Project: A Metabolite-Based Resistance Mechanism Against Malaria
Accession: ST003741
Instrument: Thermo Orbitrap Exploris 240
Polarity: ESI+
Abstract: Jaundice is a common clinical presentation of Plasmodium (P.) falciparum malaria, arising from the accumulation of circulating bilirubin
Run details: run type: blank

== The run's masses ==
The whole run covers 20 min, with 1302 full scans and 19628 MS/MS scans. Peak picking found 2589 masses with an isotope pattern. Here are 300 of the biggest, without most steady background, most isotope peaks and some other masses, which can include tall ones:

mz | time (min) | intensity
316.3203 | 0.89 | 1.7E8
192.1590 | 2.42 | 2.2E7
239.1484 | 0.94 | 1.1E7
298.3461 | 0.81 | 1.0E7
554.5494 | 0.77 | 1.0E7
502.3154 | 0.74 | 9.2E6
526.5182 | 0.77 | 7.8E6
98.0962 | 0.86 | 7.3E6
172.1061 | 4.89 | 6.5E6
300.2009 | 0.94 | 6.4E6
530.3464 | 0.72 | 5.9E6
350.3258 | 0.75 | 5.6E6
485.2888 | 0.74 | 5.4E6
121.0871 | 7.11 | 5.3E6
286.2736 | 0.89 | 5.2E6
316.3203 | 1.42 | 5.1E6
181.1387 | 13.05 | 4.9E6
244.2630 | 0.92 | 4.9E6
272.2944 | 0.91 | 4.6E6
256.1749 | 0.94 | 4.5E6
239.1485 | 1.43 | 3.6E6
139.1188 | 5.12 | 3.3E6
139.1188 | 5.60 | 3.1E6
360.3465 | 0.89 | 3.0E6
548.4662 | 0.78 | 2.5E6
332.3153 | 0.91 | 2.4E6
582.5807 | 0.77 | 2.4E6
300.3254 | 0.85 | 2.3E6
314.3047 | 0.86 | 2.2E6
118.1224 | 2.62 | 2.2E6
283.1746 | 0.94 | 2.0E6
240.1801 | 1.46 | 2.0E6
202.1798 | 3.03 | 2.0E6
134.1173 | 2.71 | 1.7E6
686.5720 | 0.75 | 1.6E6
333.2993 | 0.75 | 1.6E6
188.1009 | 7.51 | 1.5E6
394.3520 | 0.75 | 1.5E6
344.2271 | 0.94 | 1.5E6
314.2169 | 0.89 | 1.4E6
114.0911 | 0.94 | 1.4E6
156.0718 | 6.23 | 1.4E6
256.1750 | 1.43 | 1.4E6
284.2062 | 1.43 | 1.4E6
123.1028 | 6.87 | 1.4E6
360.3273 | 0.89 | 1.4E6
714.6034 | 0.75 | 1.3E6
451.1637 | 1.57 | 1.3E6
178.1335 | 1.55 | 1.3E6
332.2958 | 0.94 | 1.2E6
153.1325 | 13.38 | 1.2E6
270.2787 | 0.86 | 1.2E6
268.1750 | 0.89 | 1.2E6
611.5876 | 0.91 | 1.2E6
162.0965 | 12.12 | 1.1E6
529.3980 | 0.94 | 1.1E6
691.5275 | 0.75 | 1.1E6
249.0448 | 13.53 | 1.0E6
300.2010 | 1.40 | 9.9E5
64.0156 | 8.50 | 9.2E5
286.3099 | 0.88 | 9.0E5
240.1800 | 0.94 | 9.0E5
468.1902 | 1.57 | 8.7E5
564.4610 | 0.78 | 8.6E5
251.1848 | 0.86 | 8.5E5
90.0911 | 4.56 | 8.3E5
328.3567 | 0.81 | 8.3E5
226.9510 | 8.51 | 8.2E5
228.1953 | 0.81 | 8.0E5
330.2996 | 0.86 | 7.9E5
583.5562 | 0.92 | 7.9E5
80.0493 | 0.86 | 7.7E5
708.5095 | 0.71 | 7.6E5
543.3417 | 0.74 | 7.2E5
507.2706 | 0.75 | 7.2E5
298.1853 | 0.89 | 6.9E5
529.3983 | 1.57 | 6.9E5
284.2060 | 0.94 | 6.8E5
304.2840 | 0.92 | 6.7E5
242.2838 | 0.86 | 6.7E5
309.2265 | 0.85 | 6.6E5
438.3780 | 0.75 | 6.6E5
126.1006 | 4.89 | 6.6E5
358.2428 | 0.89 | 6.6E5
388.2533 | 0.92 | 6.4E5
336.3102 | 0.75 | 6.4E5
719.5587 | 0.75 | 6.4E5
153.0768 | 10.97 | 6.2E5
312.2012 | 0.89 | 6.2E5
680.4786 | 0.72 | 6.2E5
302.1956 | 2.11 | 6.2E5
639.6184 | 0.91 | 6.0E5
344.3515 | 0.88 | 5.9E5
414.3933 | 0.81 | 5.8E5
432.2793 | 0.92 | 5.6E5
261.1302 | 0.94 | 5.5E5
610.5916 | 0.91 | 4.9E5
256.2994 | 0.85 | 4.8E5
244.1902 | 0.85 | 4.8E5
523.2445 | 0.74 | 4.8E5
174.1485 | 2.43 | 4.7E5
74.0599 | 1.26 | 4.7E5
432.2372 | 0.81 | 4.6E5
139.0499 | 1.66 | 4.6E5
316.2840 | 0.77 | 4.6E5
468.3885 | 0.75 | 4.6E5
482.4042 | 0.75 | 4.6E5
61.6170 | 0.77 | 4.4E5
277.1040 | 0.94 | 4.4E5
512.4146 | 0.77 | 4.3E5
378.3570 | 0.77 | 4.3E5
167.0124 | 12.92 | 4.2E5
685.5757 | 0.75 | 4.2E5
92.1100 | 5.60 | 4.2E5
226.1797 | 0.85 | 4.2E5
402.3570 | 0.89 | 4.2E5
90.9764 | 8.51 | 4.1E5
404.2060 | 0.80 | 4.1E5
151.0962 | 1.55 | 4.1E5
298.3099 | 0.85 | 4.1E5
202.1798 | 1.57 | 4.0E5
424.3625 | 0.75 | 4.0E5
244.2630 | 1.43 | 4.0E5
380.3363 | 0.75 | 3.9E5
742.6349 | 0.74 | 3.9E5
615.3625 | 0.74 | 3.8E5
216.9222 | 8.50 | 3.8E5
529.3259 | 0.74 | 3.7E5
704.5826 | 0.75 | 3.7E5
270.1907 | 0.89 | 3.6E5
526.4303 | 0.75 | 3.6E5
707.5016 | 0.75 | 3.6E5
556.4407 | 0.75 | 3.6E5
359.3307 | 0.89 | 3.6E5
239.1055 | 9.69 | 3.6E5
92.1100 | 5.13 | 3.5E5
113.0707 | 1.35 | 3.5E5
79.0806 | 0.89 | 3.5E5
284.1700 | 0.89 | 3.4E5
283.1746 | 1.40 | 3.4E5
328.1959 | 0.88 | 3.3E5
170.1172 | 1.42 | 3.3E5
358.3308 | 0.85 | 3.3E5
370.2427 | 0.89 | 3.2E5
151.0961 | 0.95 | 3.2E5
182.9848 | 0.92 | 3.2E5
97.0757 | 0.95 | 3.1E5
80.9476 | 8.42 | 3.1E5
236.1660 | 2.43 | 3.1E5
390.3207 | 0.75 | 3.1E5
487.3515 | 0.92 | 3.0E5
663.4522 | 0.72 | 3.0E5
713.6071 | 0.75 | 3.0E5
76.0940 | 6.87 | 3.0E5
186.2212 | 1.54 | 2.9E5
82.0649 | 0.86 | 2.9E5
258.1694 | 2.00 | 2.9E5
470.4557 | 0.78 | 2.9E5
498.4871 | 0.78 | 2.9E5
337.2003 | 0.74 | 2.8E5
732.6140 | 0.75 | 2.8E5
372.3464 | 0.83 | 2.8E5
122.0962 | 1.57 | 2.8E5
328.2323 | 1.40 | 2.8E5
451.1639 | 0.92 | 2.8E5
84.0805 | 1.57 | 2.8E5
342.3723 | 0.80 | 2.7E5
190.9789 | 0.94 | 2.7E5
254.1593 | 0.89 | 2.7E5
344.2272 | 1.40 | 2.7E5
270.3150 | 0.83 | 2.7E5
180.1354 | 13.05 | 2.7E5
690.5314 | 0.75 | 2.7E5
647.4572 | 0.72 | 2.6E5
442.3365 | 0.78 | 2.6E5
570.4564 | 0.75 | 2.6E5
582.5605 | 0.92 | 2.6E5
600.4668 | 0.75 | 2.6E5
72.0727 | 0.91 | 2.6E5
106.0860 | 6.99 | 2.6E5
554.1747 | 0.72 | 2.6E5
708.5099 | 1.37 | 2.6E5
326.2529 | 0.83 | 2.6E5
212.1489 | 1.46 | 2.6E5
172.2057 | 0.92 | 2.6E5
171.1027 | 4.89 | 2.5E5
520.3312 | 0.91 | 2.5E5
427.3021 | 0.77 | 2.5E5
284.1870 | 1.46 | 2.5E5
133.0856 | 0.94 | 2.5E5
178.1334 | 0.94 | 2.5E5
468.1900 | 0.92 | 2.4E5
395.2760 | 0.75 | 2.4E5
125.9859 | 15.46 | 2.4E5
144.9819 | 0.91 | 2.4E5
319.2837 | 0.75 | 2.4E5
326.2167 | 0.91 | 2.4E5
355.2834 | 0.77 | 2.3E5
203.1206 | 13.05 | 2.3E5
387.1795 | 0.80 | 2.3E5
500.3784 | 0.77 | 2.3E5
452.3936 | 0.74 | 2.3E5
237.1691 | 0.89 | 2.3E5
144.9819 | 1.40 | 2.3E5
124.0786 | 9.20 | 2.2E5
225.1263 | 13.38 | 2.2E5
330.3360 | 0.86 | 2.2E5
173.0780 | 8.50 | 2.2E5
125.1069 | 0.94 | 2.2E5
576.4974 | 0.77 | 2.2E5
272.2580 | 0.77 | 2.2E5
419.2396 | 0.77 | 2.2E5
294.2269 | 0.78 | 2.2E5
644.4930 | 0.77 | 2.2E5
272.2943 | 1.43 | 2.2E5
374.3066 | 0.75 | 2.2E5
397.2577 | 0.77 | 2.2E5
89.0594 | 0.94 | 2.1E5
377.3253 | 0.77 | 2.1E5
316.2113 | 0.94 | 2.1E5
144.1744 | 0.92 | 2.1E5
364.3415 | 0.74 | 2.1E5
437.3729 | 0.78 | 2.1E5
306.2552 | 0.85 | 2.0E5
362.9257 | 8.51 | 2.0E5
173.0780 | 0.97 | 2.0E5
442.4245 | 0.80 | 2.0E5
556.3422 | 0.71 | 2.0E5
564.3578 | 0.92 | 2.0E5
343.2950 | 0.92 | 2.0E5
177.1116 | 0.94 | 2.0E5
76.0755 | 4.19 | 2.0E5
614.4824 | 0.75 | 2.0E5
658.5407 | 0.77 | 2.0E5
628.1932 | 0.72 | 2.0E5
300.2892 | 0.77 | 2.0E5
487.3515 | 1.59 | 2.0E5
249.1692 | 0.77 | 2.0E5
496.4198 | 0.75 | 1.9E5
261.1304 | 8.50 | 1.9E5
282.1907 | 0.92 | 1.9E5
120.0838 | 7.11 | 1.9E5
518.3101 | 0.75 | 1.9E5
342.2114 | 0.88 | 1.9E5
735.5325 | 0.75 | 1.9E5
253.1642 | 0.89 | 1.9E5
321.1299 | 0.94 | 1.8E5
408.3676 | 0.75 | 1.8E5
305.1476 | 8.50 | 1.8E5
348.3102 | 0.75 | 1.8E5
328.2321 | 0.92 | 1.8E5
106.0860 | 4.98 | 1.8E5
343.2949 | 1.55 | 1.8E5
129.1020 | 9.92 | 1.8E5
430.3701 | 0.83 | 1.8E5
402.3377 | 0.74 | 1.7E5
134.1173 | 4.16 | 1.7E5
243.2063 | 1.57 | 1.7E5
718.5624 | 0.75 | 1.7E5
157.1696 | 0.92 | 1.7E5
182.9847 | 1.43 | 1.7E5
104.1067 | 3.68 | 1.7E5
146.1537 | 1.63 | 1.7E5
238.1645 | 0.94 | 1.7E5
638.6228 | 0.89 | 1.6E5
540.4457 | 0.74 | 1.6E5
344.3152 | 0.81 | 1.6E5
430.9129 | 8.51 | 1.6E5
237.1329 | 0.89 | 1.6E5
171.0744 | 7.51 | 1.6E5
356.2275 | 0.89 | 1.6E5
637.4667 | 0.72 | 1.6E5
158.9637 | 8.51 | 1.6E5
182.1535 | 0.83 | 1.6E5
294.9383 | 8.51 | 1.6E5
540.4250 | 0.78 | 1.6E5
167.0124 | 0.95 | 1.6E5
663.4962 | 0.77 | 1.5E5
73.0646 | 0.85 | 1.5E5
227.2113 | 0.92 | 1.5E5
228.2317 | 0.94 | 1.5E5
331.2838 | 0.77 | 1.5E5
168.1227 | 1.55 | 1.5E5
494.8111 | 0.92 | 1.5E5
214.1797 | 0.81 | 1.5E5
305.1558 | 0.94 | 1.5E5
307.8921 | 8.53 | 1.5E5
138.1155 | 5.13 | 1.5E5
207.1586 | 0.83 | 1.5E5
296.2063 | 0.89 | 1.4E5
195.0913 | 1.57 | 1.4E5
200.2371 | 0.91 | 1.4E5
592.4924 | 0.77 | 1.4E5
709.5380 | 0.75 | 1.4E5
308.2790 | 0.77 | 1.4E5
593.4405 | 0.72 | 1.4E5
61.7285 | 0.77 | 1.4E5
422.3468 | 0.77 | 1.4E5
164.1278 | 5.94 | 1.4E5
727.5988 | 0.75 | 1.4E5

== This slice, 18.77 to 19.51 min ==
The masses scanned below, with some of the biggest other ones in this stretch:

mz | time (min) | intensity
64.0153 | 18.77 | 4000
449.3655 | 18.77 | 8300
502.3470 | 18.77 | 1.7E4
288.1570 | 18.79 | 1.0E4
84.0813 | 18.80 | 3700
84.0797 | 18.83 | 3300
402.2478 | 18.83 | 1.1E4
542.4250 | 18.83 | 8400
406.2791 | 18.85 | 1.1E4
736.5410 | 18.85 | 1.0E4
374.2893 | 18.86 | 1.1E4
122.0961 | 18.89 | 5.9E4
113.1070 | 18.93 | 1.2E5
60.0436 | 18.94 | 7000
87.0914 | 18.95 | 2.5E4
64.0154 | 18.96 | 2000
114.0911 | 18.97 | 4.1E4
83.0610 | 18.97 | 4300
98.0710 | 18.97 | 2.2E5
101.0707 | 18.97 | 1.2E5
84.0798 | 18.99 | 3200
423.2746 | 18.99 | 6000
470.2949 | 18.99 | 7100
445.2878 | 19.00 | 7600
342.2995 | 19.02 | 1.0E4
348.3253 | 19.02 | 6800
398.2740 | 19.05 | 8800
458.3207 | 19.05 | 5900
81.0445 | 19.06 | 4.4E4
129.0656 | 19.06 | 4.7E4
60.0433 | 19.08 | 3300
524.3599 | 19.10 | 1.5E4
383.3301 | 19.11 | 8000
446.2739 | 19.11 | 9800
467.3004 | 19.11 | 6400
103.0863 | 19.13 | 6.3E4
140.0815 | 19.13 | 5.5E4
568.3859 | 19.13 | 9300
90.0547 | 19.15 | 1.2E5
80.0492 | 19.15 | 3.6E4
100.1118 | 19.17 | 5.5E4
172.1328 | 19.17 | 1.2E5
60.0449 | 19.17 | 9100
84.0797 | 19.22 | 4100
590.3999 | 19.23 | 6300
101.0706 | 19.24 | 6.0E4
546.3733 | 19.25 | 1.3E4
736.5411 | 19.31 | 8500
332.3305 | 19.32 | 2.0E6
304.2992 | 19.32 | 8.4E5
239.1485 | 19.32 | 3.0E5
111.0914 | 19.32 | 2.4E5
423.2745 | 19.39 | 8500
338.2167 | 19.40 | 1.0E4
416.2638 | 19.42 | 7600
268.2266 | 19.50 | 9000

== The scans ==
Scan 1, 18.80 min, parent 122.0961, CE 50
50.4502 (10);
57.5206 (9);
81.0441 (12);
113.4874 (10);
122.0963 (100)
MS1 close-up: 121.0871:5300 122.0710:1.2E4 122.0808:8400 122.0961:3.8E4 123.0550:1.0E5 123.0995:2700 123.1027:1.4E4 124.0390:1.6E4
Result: Composition C8H12N+; not identified further. This scan alone may not settle the call.

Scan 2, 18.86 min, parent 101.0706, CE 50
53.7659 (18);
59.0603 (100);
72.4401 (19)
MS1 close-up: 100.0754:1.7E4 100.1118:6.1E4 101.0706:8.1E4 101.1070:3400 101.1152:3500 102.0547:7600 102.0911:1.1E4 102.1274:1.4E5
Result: C4H9N2O+; most likely C4H8N2O as [M+H]+. No structure assigned. This scan alone may not settle the call. Estimated probability 0.91.
Structure candidates for C4H8N2O [M+H]+, most likely first: N-(methyliminomethyl)acetamide, CN=CNC(C)=O 0.07; N-(1-aminoethylidene)acetamide, CC(=O)N=C(C)N 0.05; other 0.88

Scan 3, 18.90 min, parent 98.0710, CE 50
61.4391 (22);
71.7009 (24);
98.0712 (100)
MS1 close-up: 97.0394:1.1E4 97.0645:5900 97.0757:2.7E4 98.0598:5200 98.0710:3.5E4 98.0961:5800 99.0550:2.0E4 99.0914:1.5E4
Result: Composition C4H8N3+; not identified further. This scan alone may not settle the call.

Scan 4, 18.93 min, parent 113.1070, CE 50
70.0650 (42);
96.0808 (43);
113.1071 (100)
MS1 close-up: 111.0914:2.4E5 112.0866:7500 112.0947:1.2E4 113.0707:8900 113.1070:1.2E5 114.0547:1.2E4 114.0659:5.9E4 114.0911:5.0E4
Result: Composition C6H13N2+; not identified further. Estimated probability 1.00.
Structure candidates for C6H12N2 [M+H]+, most likely first: 2,4,5-trimethyl-2,3-dihydro-1H-imidazole, CC1=C(C)NC(C)N1 0.03; 5,6-dimethyl-1,2,3,6-tetrahydropyrazine, CC1=NCCNC1C 0.03; 1,2,3,6,7,8-hexahydro-1,4-diazocine, C1=NCCNCCC1 0.03; 1-[(2R)-pyrrolidin-2-yl]ethanimine, CC(=N)C1CCCN1 0.03; other 0.88

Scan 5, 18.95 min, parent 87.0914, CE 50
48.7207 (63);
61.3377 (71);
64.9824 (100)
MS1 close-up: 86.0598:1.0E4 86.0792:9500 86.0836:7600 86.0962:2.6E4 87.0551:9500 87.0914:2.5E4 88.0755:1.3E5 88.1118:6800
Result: Composition C4H11N2+; not identified further. This scan alone may not settle the call. Some main peaks are unassigned, so the spectrum may be mixed.

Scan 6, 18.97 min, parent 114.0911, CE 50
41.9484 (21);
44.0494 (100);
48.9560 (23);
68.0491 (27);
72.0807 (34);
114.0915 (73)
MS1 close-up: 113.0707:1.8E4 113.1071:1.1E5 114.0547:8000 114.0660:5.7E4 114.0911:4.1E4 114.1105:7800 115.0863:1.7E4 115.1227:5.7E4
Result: C6H12NO+; most likely C6H11NO as [M+H]+. No structure assigned. Estimated probability 0.70. The spectrum may be mixed.
Structure candidates for C6H11NO [M+H]+, most likely first: 1-(2,3-dimethylaziridin-1-yl)ethanone, CC(=O)N1C(C)C1C 0.09; 1-(2,2-dimethylaziridin-1-yl)ethanone, CC(=O)N1CC1(C)C 0.07; other 0.84

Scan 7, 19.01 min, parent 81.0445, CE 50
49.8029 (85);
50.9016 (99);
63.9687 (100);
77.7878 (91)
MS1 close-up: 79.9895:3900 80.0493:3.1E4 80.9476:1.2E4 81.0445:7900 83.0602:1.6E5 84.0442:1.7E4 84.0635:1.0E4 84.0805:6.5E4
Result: Composition C4H5N2+; not identified further. This scan alone may not settle the call. Some main peaks are unassigned, so the spectrum may be mixed. The spectrum may be mixed.

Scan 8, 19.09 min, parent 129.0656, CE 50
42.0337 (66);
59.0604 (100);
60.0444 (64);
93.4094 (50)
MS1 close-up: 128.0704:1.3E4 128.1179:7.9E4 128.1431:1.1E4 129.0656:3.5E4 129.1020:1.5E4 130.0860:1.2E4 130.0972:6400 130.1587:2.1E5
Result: Composition C5H9N2O2+; not identified further. Estimated probability 0.98.

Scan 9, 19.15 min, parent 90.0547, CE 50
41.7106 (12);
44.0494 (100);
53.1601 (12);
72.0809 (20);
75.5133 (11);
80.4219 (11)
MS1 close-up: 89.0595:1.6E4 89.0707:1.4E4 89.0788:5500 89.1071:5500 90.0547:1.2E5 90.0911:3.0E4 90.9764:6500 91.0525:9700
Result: [M+H]+ of C3H7NO2; best candidate, uncertain: Alanine, CC(N)C(=O)O. Estimated probability 0.51. Class: Carboxylic acids and derivatives.
Structure candidates for C3H7NO2 [M+H]+, most likely first: Alanine, CC(N)C(=O)O 0.51; Sarcosine, CNCC(=O)O 0.13; other 0.36

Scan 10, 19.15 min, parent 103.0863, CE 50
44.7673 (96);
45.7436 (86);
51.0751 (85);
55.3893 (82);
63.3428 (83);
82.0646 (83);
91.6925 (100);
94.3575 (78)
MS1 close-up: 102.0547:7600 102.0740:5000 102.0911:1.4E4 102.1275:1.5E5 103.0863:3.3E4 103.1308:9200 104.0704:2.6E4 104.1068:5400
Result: Best ion formula, uncertain: C4H11N2O+. Another ion of the same compound would help confirm this. Some main peaks are unassigned, so the spectrum may be mixed.

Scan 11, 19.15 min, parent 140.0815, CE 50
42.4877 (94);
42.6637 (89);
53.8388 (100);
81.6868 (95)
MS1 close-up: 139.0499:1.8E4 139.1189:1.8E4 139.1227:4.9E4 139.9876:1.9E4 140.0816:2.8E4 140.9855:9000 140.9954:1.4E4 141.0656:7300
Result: Best ion formula, uncertain: C6H10N3O+. Another ion of the same compound would help confirm this. Some main peaks are unassigned, so the spectrum may be mixed.

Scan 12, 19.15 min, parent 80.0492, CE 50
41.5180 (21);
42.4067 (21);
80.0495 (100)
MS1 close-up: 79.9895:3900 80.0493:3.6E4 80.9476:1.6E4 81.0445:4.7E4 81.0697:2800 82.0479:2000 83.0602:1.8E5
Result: Best ion formula, uncertain: C5H6N+. Possibly formed in the source.

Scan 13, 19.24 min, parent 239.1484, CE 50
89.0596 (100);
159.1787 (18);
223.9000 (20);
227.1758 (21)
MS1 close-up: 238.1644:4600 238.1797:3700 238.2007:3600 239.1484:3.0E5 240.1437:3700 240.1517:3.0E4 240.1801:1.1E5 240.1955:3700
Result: Composition C10H23O6+; not identified further. Estimated probability 0.93.
Structure candidates for C10H22O6 [M+H]+, most likely first: pentaethylene glycol, OCCOCCOCCOCCOCCO 0.31; other 0.69

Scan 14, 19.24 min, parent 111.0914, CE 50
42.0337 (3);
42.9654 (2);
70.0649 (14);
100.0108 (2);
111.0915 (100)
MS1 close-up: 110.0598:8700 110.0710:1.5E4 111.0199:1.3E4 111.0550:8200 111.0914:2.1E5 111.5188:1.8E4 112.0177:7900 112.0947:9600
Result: Assigned product ions: 70.0649 C4H8N+, 42.0337 C2H4N+. Composition C6H11N2+; not identified further. Estimated probability 0.98.

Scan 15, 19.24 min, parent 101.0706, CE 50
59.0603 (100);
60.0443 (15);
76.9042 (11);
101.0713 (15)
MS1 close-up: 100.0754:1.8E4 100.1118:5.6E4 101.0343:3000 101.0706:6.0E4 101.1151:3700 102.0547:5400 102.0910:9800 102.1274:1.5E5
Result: Assigned product ions: 60.0443 C2H6NO+, 59.0603 C2H7N2+. Composition C4H9N2O+; not identified further. Estimated probability 0.90.

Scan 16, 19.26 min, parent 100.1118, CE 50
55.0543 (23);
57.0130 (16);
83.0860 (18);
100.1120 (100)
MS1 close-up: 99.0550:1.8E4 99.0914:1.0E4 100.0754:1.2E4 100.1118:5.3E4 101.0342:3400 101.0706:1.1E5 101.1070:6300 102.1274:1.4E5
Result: Composition C6H14N+; not identified further. Estimated probability 1.00.

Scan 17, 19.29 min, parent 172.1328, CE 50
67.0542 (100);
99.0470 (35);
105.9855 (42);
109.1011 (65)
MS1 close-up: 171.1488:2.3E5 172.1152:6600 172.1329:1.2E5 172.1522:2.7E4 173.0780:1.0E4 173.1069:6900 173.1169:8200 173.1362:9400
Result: Composition C9H18NO2+; not identified further. Estimated probability 0.98.

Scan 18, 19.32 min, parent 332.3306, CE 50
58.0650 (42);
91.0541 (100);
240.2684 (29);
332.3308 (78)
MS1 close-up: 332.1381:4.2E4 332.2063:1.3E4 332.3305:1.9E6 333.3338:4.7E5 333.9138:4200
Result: [M]+ of C23H42N: Benzyl-dimethyl-tetradecylammonium, CCCCCCCCCCCCCC[N+](C)(C)Cc1ccccc1, or an isomer much like it. Estimated probability 0.97. Class: Benzene and substituted derivatives.

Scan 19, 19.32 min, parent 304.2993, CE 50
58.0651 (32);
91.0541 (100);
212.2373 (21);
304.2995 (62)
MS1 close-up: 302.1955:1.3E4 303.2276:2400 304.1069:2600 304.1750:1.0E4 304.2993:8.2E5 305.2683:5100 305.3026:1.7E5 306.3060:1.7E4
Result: [M]+ of C21H38N: Benzododecinium, CCCCCCCCCCCC[N+](C)(C)Cc1ccccc1, or an isomer much like it. Estimated probability 0.97.

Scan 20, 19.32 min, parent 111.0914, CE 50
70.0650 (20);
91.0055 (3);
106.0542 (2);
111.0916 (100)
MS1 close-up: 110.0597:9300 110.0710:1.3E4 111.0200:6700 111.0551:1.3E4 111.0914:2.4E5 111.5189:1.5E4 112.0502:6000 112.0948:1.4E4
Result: Composition C6H11N2+; not identified further. Estimated probability 0.99.

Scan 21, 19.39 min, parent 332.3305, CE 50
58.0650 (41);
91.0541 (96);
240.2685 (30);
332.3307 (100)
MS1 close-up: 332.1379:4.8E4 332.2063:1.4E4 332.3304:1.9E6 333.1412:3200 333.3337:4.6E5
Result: Composition C23H42N+; not identified further. Estimated probability 1.00.

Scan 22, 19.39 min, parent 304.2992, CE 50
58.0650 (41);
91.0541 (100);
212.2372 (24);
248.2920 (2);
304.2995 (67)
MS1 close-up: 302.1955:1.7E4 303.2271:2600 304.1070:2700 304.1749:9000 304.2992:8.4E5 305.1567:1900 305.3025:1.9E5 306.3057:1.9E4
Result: [M]+ of C21H38N: Benzododecinium, CCCCCCCCCCCC[N+](C)(C)Cc1ccccc1, or an isomer much like it. Estimated probability 0.97.

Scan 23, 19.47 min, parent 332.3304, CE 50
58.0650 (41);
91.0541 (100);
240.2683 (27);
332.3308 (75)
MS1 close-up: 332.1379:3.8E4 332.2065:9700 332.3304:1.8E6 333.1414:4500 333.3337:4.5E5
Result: Composition C23H42N+; not identified further. Estimated probability 1.00.

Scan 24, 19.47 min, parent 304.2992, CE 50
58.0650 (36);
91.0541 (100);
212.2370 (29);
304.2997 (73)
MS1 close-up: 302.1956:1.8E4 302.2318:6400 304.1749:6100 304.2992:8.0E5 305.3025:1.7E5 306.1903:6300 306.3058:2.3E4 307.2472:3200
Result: Fragments: 212.2370 C14H30N+, 91.0541 C7H7+, 58.0650 C3H8N+. [M]+ of C21H38N: Benzododecinium, CCCCCCCCCCCC[N+](C)(C)Cc1ccccc1, or an isomer much like it. Estimated probability 0.97.

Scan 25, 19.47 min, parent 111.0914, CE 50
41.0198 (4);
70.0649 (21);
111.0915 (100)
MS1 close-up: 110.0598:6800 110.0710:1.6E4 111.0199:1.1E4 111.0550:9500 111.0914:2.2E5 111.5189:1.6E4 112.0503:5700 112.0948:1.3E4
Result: Composition C6H11N2+; not identified further. This scan alone may not settle the call. Estimated probability 0.97.

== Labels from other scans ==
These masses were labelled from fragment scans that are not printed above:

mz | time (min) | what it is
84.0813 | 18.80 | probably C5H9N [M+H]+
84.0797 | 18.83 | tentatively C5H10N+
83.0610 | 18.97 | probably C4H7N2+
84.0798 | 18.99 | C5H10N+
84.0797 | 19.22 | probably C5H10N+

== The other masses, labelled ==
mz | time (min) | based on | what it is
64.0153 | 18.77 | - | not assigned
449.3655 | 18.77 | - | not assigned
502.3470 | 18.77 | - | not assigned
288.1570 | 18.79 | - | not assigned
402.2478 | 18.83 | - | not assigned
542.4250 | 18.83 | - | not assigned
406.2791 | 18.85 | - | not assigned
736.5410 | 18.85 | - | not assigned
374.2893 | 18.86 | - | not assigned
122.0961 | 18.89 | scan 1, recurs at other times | probably C8H12N+ (perhaps background, or a peak's tail)
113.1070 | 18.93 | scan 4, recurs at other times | C6H13N2+ (perhaps background, or a peak's tail)
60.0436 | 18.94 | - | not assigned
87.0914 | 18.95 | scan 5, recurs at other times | probably C4H11N2+ (the spectrum may be mixed) (perhaps background, or a peak's tail)
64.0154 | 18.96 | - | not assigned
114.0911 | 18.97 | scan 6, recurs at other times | probably C6H11NO [M+H]+ (the spectrum may be mixed) (perhaps background, or a peak's tail)
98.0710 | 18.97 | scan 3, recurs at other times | probably C4H8N3+ (perhaps background, or a peak's tail)
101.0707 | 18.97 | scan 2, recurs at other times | probably C4H8N2O [M+H]+ (perhaps background, or a peak's tail)
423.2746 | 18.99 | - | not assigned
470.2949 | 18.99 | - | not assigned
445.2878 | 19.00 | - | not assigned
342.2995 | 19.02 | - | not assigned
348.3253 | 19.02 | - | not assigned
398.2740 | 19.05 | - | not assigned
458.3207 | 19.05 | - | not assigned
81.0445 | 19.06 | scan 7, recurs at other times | probably C4H5N2+ (the spectrum may be mixed) (perhaps background, or a peak's tail)
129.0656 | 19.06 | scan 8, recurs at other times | C5H9N2O2+ (perhaps background, or a peak's tail)
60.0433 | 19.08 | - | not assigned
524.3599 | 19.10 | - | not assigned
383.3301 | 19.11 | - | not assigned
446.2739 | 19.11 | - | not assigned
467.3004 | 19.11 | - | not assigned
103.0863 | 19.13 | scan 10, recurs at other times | tentatively C4H11N2O+ (the spectrum may be mixed) (perhaps background, or a peak's tail)
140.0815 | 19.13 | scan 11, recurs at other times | tentatively C6H10N3O+ (the spectrum may be mixed) (perhaps background, or a peak's tail)
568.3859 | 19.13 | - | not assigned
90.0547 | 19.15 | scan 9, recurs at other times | tentatively Alanine, C3H7NO2 [M+H]+ (perhaps background, or a peak's tail)
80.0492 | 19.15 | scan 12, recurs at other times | tentatively C5H6N+ (perhaps background, or a peak's tail)
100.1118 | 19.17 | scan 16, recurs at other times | C6H14N+ (perhaps background, or a peak's tail)
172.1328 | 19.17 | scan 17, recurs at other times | C9H18NO2+ (perhaps background, or a peak's tail)
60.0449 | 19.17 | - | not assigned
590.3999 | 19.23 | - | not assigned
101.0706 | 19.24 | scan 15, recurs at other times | C4H9N2O+ (perhaps background, or a peak's tail)
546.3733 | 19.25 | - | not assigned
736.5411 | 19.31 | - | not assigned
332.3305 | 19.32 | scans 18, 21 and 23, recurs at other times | Benzyl-dimethyl-tetradecylammonium or an isomer, C23H42N [M]+, usually a lab contaminant (perhaps background, or a peak's tail)
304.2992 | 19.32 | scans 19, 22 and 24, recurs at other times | Benzododecinium or an isomer, C21H38N [M]+, usually a lab contaminant (perhaps background, or a peak's tail)
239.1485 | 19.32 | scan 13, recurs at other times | C10H23O6+ (perhaps background, or a peak's tail)
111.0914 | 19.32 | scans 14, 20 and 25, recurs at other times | C6H11N2+ (perhaps background, or a peak's tail)
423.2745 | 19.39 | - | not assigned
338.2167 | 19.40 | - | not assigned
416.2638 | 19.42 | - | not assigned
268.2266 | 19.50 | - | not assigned